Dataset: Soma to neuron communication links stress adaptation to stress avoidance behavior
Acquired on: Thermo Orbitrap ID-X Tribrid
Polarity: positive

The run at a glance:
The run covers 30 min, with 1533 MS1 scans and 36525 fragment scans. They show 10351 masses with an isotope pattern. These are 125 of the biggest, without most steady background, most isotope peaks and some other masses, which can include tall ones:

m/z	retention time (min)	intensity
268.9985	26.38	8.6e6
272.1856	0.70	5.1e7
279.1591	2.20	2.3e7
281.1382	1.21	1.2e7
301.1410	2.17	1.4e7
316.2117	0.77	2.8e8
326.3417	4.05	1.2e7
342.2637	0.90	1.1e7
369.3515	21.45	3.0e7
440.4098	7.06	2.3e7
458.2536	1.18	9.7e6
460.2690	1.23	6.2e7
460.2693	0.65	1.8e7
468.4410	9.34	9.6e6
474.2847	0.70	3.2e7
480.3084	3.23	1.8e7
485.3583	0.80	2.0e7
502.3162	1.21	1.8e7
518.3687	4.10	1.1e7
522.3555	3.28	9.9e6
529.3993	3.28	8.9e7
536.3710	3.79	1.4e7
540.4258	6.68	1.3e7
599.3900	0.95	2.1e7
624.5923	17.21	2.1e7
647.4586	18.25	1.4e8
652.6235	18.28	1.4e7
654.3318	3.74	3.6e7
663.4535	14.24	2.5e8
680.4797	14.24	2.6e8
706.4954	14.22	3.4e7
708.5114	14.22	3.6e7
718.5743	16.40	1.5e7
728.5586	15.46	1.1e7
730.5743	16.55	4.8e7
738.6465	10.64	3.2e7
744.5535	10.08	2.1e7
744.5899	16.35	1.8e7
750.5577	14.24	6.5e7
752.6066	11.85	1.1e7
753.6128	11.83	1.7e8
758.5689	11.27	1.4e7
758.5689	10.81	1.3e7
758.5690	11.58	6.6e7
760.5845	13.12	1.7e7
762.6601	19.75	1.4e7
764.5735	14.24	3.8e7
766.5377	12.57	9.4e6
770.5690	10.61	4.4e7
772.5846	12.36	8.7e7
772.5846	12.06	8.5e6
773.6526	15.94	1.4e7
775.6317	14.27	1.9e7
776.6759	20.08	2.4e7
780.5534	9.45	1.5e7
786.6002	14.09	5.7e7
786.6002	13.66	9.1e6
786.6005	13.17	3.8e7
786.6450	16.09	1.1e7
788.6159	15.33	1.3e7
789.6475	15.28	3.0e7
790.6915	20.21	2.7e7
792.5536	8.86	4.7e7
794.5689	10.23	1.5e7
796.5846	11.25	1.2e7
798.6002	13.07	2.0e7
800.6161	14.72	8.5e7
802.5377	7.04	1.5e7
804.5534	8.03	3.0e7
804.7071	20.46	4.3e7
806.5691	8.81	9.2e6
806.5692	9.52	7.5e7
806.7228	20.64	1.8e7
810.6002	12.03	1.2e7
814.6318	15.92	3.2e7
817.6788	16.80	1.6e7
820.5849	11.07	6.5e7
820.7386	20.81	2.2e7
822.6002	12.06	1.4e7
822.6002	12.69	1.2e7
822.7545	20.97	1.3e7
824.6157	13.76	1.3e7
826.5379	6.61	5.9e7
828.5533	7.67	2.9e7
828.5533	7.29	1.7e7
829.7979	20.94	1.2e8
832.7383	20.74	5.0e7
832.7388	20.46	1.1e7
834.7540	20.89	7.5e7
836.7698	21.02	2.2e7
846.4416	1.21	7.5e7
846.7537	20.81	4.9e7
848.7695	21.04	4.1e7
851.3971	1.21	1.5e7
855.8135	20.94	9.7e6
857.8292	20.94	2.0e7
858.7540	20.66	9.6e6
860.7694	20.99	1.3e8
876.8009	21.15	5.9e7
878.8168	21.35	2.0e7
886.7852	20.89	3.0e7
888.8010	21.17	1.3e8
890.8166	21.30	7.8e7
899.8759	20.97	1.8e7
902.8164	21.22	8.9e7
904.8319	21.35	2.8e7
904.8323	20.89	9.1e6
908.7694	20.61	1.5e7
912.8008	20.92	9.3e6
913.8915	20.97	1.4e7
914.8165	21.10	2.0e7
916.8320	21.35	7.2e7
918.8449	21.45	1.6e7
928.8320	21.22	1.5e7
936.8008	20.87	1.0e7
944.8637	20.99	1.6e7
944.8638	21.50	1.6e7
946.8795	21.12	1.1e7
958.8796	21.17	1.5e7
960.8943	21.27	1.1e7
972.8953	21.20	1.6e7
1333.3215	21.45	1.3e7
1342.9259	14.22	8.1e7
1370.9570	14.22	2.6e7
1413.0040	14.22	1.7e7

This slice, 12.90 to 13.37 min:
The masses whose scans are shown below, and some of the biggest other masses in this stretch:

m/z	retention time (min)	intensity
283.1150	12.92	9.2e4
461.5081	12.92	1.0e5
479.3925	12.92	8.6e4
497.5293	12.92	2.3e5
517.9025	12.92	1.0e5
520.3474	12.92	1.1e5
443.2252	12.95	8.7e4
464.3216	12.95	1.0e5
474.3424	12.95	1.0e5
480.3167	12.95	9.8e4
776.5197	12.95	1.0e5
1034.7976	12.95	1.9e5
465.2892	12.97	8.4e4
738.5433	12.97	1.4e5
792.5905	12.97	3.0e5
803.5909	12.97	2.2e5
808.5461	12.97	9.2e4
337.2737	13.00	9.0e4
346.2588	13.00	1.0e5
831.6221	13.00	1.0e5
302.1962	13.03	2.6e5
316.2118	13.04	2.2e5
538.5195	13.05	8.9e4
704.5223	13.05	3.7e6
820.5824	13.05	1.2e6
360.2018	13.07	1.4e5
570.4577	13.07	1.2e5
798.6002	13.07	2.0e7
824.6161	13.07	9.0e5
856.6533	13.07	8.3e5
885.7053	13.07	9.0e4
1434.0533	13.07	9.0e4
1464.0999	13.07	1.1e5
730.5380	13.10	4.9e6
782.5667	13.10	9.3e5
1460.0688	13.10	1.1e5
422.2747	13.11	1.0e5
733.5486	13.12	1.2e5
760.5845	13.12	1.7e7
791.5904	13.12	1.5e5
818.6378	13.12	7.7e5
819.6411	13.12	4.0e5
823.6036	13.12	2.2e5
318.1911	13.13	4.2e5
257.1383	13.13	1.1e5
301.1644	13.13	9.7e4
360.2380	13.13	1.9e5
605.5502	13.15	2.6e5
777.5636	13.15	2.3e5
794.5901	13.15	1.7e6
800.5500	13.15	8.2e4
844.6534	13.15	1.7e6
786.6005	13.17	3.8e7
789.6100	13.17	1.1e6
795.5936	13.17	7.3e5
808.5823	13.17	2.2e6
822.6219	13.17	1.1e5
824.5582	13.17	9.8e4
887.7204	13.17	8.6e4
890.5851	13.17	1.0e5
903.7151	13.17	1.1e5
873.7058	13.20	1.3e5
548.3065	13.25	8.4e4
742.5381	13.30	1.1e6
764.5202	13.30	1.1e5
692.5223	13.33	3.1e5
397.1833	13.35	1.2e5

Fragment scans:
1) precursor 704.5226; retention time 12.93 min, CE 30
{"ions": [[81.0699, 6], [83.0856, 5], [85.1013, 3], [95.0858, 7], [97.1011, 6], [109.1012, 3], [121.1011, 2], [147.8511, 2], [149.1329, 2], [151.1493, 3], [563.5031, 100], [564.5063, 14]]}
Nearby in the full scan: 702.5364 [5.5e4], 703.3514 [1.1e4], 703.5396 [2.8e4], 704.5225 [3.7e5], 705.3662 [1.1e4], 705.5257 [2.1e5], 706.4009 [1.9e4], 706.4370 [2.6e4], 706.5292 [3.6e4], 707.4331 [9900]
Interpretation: phosphatidylethanolamine; PE 33:1; C38H74NO8P; [M+H]+.
Peak assignments:
  81.0699 C6H9+
  83.0856 C6H11+
  95.0858 C7H11+
  97.1011 C7H13+
  563.5031 C36H67O4+

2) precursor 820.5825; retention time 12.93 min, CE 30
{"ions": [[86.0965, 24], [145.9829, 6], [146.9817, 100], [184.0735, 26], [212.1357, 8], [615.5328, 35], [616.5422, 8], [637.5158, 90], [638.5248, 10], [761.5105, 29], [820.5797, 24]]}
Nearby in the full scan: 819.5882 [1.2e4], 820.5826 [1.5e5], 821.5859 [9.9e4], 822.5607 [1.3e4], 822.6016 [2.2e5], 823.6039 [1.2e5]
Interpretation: Tentative composition C45H84NNaO8P+.
Peak assignments:
  86.0965 C5H12N+
  146.9817 C2H5NaO4P+
  820.5797 precursor

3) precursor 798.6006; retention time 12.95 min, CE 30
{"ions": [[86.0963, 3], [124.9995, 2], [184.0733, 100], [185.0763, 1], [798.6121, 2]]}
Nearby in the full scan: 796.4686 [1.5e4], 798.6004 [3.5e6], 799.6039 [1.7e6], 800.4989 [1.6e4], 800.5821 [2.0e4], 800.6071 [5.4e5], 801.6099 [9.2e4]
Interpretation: Tentative composition C45H85NO8P+.
Peak assignments:
  184.0733 C5H15NO4P+

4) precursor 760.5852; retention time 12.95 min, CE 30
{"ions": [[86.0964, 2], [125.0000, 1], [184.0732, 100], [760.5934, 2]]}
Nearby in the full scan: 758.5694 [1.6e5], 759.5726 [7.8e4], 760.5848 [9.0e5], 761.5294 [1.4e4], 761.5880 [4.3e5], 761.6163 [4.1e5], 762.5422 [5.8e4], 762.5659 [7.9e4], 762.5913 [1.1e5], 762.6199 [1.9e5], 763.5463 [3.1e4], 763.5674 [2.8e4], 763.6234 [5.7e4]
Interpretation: C42H83NO8P+; most likely C42H82NO8P as [M+H]+. No structure assigned. Confidence 0.94. Likely class: Glycerophospholipids.
Peak assignments:
  184.0732 C5H15NO4P+

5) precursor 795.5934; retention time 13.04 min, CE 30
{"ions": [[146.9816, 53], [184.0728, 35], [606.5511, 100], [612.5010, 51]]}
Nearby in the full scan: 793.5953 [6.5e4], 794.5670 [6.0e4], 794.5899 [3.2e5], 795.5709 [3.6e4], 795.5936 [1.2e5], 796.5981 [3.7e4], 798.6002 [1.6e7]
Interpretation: Tentative composition C42H85NO10P+. The selected precursor is its M+1 isotope peak.

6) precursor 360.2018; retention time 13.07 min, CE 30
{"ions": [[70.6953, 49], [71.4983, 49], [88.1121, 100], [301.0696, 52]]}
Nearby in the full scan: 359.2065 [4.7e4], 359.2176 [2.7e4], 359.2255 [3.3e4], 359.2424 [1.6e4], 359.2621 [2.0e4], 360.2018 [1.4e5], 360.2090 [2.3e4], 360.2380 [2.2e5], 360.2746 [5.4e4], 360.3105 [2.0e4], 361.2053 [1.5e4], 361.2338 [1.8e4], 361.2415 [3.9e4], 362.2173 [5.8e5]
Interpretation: Tentative composition C17H30NO7+. Another ion of the same compound would help confirm this. Much of the strong signal is not assigned to this ion. The spectrum may be mixed.

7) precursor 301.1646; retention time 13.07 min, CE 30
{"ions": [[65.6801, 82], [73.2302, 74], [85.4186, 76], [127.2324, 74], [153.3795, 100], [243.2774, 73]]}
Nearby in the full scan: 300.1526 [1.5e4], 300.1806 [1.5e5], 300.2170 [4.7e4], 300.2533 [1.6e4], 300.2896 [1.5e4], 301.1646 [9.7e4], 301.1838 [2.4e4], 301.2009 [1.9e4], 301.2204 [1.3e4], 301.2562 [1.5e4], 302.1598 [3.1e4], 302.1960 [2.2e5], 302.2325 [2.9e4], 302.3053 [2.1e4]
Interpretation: Tentative composition C15H25O6+. Another ion of the same compound would help confirm this. Much of the strong signal is not assigned to this ion.

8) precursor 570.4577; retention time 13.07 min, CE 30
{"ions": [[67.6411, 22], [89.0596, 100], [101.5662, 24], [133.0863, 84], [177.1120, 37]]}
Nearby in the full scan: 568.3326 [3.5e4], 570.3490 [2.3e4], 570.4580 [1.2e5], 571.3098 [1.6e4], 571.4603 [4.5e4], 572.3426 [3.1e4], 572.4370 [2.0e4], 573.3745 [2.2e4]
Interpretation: C29H64NO9+; most likely C29H60O9 as [M+NH4]+. No structure assigned. Confidence 0.95. Likely class: Organooxygen compounds.
Structure candidates for C29H60O9 [M+NH4]+, most likely first:
  CCCCCCCCCCCC(C)OCCOCCOCCOCCOCCOCCOCCOCCO (0.26)
  CCCCCCCCCCCCCOCCOCCOCCOCCOCCOCCOCCOCCO (0.14)
  CCCCCCCCCCC(CC)OCCOCCOCCOCCOCCOCCOCCOCCO (in silico) (0.04)
  CCCCCCC(CCCCCC)OCCOCCOCCOCCOCCOCCOCCOCCO (in silico) (0.03)
  none of these (0.53)
Peak assignments:
  89.0596 C4H9O2+
  133.0863 C6H13O3+
  177.1120 C8H17O4+

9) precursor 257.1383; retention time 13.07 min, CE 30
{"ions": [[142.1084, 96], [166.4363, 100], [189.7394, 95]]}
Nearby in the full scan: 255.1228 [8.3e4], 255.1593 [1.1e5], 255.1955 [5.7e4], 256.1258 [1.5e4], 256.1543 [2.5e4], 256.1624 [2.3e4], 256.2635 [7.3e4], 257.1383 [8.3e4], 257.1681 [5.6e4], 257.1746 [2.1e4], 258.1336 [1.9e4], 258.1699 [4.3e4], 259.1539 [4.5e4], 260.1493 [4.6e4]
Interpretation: Tentative composition C13H21O5+. Another ion of the same compound would help confirm this.

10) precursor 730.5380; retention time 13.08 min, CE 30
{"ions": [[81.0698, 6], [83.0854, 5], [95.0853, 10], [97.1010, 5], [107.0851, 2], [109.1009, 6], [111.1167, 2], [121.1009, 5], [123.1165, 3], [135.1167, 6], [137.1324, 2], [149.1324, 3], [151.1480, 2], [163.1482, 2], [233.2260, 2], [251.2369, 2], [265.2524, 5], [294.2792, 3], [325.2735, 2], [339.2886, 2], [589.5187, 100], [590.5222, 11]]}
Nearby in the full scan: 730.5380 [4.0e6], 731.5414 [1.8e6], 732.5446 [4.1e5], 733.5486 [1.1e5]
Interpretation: Lipid: PE 35:2 (C40H76NO8P, [M+H]+).
Peak assignments:
  81.0698 C6H9+
  83.0854 C6H11+
  95.0853 C7H11+
  97.1010 C7H13+
  109.1009 C8H13+
  121.1009 C9H13+
  135.1167 C10H15+
  265.2524 C18H33O+
  589.5187 C38H69O4+

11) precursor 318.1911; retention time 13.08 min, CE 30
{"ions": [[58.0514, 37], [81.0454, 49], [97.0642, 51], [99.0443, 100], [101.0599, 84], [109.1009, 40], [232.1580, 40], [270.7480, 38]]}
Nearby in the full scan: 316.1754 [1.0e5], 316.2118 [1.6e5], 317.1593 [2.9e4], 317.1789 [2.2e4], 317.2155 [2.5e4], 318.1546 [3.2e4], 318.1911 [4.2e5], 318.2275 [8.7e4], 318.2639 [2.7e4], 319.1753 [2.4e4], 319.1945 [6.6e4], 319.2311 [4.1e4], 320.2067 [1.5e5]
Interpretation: Tentative composition C15H28NO6+. Confidence 0.59.
Peak assignments:
  97.0642 C6H9O+
  99.0443 C5H7O2+
  101.0599 C5H9O2+
  109.1009 C8H13+

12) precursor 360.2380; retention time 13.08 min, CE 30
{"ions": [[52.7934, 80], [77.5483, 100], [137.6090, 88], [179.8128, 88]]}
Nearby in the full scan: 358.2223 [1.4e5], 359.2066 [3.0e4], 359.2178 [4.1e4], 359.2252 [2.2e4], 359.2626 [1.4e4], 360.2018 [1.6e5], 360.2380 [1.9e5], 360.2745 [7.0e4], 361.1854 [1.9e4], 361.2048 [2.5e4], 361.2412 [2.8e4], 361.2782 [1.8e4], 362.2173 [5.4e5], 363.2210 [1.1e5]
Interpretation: Tentative composition C18H34NO6+. Another ion of the same compound would help confirm this. Much of the strong signal is not assigned to this ion. The spectrum may be mixed.

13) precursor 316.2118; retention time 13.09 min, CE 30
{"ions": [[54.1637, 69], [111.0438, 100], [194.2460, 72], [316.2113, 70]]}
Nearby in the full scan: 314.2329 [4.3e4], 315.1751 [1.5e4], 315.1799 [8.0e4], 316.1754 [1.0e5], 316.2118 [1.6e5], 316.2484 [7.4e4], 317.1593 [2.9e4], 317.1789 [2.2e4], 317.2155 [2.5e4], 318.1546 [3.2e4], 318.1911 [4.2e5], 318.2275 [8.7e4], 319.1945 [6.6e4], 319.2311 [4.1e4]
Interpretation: Tentative composition C16H30NO5+. A better scan would help confirm this. The spectrum may be mixed.

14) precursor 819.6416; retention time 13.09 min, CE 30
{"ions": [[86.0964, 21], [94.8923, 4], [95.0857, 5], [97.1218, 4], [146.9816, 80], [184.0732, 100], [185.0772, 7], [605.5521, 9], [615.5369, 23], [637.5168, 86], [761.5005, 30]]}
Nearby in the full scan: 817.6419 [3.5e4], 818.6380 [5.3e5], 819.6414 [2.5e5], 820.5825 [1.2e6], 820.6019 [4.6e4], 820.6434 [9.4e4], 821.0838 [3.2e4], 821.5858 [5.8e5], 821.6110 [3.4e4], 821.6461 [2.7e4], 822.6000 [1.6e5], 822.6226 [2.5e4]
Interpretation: Small ions: 95.0857 C7H11+, 86.0964 C5H12N+.

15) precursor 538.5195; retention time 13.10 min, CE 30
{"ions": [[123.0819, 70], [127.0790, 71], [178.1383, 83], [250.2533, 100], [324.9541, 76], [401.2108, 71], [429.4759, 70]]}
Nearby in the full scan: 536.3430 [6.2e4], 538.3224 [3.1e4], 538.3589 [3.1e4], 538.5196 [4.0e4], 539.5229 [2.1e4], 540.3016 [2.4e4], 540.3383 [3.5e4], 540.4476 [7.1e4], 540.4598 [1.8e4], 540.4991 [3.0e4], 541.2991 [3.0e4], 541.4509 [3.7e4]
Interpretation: Composition C34H68NO3+; not identified further. A better scan would help confirm this. Much of the strong signal is not assigned to this ion. The spectrum may be mixed.

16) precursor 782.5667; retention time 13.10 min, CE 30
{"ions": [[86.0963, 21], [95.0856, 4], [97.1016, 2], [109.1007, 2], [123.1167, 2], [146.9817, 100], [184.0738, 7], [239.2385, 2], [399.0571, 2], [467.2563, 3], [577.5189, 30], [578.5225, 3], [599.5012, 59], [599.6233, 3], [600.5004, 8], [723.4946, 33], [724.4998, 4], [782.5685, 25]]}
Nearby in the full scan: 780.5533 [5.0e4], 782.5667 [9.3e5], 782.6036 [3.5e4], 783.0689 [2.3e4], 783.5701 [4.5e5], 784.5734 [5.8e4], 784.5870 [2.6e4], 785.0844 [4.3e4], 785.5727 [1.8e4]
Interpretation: Likely the lipid PC 34:1 (C42H82NO8P, [M+Na]+). Confidence 0.77.
Peak assignments:
  86.0963 C5H12N+
  95.0856 C7H11+
  146.9817 C2H5NaO4P+
  577.5189 C37H69O4+
  723.4946 C39H73NaO8P+ loss of C3H9N
  782.5685 precursor

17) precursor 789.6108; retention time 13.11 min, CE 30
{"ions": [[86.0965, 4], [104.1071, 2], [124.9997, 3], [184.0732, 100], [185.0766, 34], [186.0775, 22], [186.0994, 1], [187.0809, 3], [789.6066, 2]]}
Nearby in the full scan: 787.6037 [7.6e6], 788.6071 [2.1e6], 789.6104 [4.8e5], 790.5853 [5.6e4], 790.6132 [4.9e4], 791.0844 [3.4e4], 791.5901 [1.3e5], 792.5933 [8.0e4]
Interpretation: Tentative composition C43H86N2O8P+.
Peak assignments:
  184.0732 C5H15NO4P+
  789.6066 precursor

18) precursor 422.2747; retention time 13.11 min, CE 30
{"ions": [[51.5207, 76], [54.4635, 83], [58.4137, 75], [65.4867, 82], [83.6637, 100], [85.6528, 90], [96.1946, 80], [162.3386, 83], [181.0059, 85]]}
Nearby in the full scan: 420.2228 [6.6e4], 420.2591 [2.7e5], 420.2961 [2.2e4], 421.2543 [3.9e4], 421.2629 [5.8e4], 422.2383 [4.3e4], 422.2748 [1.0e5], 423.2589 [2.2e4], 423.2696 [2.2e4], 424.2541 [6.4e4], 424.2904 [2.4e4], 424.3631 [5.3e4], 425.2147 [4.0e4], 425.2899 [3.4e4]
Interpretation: Tentative composition C20H40NO8+. Another ion of the same compound would help confirm this. Much of the strong signal is not assigned to this ion.

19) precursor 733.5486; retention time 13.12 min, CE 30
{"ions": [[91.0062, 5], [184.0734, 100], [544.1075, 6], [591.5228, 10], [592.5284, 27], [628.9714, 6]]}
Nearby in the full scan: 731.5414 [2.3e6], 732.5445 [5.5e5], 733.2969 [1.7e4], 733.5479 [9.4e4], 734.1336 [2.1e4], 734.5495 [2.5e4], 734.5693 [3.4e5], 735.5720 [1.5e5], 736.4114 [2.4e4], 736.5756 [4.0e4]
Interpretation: Tentative composition C39H78N2O8P+. A better scan would help confirm this. Confidence 0.70.
Peak assignments:
  184.0734 C5H15NO4P+
  591.5228 C33H72N2O4P+
  592.5284 C37H70NO4+

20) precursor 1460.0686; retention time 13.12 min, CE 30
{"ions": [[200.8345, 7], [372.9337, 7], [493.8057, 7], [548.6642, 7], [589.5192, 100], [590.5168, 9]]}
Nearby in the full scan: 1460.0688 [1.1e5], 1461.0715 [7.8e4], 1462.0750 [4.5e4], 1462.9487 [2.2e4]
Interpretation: Elutes with scan 10, and together they fit one molecule, C40H76NO8P, as [M+H]+ there and [2M+H]+ here. So this ion is probably C80H153N2O16P2+.

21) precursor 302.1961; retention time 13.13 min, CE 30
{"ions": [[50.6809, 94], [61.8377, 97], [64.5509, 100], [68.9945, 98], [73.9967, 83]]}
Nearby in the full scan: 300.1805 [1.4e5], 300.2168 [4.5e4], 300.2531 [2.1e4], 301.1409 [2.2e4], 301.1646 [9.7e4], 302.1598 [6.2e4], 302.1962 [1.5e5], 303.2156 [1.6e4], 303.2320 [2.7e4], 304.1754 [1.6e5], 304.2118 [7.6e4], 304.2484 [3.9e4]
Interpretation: Tentative composition C15H28NO5+. A better scan would help confirm this. Much of the strong signal is not assigned to this ion.

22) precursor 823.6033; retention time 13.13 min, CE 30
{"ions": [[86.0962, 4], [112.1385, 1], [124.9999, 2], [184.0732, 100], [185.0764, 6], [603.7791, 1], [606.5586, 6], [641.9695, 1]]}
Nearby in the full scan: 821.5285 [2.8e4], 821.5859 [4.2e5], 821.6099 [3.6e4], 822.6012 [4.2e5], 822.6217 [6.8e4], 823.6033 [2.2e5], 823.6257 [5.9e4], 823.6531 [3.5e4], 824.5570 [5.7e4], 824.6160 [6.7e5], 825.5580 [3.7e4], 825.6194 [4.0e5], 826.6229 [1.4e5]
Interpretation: Tentative composition C47H85NO8P+.

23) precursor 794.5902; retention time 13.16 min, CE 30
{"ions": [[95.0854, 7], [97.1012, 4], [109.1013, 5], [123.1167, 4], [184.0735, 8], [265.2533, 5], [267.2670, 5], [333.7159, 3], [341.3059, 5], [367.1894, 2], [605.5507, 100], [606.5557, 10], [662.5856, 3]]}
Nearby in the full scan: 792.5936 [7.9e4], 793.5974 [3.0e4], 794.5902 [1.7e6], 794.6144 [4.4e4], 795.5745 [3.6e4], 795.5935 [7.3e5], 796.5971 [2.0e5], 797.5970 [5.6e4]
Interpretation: phosphatidylglycerol (or its isomer BMP); PG 36:1; C42H81O10P; [M+NH4]+. Sum composition; the individual chains are not resolved.
Peak assignments:
  95.0854 C7H11+
  109.1013 C8H13+
  123.1167 C9H15+
  267.2670 C18H35O+
  605.5507 C39H73O4+

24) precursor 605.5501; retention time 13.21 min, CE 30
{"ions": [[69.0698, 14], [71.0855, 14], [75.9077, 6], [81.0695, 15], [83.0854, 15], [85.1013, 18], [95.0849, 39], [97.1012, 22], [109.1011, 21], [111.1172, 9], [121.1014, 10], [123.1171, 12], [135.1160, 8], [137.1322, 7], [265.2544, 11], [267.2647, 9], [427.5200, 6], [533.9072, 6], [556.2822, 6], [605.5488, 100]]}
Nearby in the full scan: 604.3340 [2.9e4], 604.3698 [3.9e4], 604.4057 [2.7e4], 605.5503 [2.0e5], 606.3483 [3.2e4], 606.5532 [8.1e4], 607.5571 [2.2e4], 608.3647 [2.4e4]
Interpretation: Appears at about the same time as scan 23, which has this ion among its fragments, so it may be a piece formed before the scan. Going by this scan only: Composition C39H73O4+; not identified further. Confidence 1.00. Likely class: Glycerolipids.
Peak assignments:
  69.0698 C5H9+
  71.0855 C5H11+
  81.0695 C6H9+
  83.0854 C6H11+
  85.1013 C6H13+
  95.0849 C7H11+
  97.1012 C7H13+
  109.1011 C8H13+
  111.1172 C8H15+
  121.1014 C9H13+
  123.1171 C9H15+
  135.1160 C10H15+
  137.1322 C10H17+
  605.5488 precursor

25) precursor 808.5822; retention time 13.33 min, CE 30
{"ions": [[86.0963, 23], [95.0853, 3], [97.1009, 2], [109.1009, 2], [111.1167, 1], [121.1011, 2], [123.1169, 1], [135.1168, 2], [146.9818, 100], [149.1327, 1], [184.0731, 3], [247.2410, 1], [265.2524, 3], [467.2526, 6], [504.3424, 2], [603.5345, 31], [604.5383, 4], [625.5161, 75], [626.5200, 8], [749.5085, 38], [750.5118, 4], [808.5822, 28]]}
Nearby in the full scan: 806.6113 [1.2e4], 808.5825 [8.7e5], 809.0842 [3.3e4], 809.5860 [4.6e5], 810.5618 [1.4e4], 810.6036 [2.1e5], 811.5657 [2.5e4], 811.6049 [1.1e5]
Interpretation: Composition C44H84NNaO8P+; not identified further. Confidence 0.95. Likely class: Glycerophospholipids.
Peak assignments:
  86.0963 C5H12N+
  146.9818 C2H5NaO4P+
  467.2526 C23H41NaO6P+
  603.5345 C39H71O4+
  749.5085 C41H75NaO8P+ loss of C3H9N
  808.5822 precursor

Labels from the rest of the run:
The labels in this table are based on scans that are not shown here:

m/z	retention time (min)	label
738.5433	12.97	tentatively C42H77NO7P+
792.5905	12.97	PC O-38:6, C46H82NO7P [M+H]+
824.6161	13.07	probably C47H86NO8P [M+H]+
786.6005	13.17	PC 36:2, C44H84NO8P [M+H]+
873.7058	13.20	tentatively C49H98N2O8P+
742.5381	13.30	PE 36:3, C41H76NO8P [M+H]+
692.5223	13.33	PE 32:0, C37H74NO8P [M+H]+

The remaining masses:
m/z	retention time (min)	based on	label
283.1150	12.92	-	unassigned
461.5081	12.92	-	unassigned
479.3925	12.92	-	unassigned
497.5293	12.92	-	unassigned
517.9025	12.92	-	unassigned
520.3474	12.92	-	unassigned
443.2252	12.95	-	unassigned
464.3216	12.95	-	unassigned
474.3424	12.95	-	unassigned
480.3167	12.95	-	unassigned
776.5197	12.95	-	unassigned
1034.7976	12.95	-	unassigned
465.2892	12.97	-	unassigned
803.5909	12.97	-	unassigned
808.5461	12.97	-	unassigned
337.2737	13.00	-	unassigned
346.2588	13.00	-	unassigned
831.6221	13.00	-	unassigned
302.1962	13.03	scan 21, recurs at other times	tentatively C15H28NO5+ (the spectrum may be mixed) (perhaps background, or a peak's tail)
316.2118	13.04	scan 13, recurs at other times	tentatively C16H30NO5+ (the spectrum may be mixed) (perhaps background, or a peak's tail)
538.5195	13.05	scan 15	probably C34H68NO3+ (the spectrum may be mixed)
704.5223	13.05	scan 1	PE 33:1, C38H74NO8P [M+H]+
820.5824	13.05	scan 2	tentatively C45H84NNaO8P+
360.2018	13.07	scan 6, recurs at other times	tentatively C17H30NO7+ (the spectrum may be mixed) (perhaps background, or a peak's tail)
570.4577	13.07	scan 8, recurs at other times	probably C29H60O9 [M+NH4]+ (perhaps background, or a peak's tail)
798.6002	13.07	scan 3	tentatively C45H85NO8P+
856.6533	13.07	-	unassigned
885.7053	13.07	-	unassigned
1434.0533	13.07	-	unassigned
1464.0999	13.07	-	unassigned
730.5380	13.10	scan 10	PE 35:2, C40H76NO8P [M+H]+
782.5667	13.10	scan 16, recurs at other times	likely PC 34:1, C42H82NO8P [M+Na]+ (perhaps background, or a peak's tail)
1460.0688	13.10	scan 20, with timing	probably [2M+H]+ of the molecule that gives 730.5380 (PE 35:2)
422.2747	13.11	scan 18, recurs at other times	tentatively C20H40NO8+ (the spectrum may be mixed) (perhaps background, or a peak's tail)
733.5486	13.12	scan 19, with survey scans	probably an isotope peak of 730.5380, and not the ion that its scan alone suggests
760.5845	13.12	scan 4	probably C42H82NO8P [M+H]+
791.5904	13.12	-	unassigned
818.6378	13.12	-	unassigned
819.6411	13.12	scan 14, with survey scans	probably an isotope peak of 818.6378
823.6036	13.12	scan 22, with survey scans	probably an isotope peak of 822.6004
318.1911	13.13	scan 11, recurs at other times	tentatively C15H28NO6+ (perhaps background, or a peak's tail)
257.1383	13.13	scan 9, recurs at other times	tentatively C13H21O5+ (perhaps background, or a peak's tail)
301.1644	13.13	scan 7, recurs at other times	tentatively C15H25O6+ (the spectrum may be mixed) (perhaps background, or a peak's tail)
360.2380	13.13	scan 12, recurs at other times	tentatively C18H34NO6+ (the spectrum may be mixed) (perhaps background, or a peak's tail)
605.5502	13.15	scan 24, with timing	C39H73O4+, probably an in-source fragment of the molecule that gives 794.5901 (PG 36:1 or its isomer BMP)
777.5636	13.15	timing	probably [M+H]+ of the molecule that gives 794.5901 (PG 36:1 or its isomer BMP)
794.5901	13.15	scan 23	PG 36:1 or its isomer BMP, C42H81O10P [M+NH4]+
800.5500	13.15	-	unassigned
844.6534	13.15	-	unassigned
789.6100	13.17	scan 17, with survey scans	probably an isotope peak of 786.6005, and not the ion that its scan alone suggests
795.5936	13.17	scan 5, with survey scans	probably an isotope peak of 794.5901
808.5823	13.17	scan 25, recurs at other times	C44H84NNaO8P+ (perhaps background, or a peak's tail)
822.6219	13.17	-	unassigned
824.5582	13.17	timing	probably [M+K]+ of the molecule that gives 786.6005 (PC 36:2)
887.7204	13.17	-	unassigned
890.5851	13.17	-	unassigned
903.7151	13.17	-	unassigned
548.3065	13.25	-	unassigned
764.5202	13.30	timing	probably [M+Na]+ of the molecule that gives 742.5381 (PE 36:3)
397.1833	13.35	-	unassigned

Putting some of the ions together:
- At 13.10 min, 2 masses probably come from one molecule, PE 35:2 (C40H76NO8P): 730.5380 [M+H]+ and 1460.0688 [2M+H]+.
- At 13.15 min, 3 masses probably come from one molecule, PG 36:1 or its isomer BMP (C42H81O10P): 794.5901 [M+NH4]+, 777.5636 [M+H]+ and 605.5502 fragment.
- At 13.17 min, 2 masses probably come from one molecule, PC 36:2 (C44H84NO8P): 786.6005 [M+H]+ and 824.5582 [M+K]+.
- At 13.30 min, 2 masses probably come from one molecule, PE 36:3 (C41H76NO8P): 742.5381 [M+H]+ and 764.5202 [M+Na]+.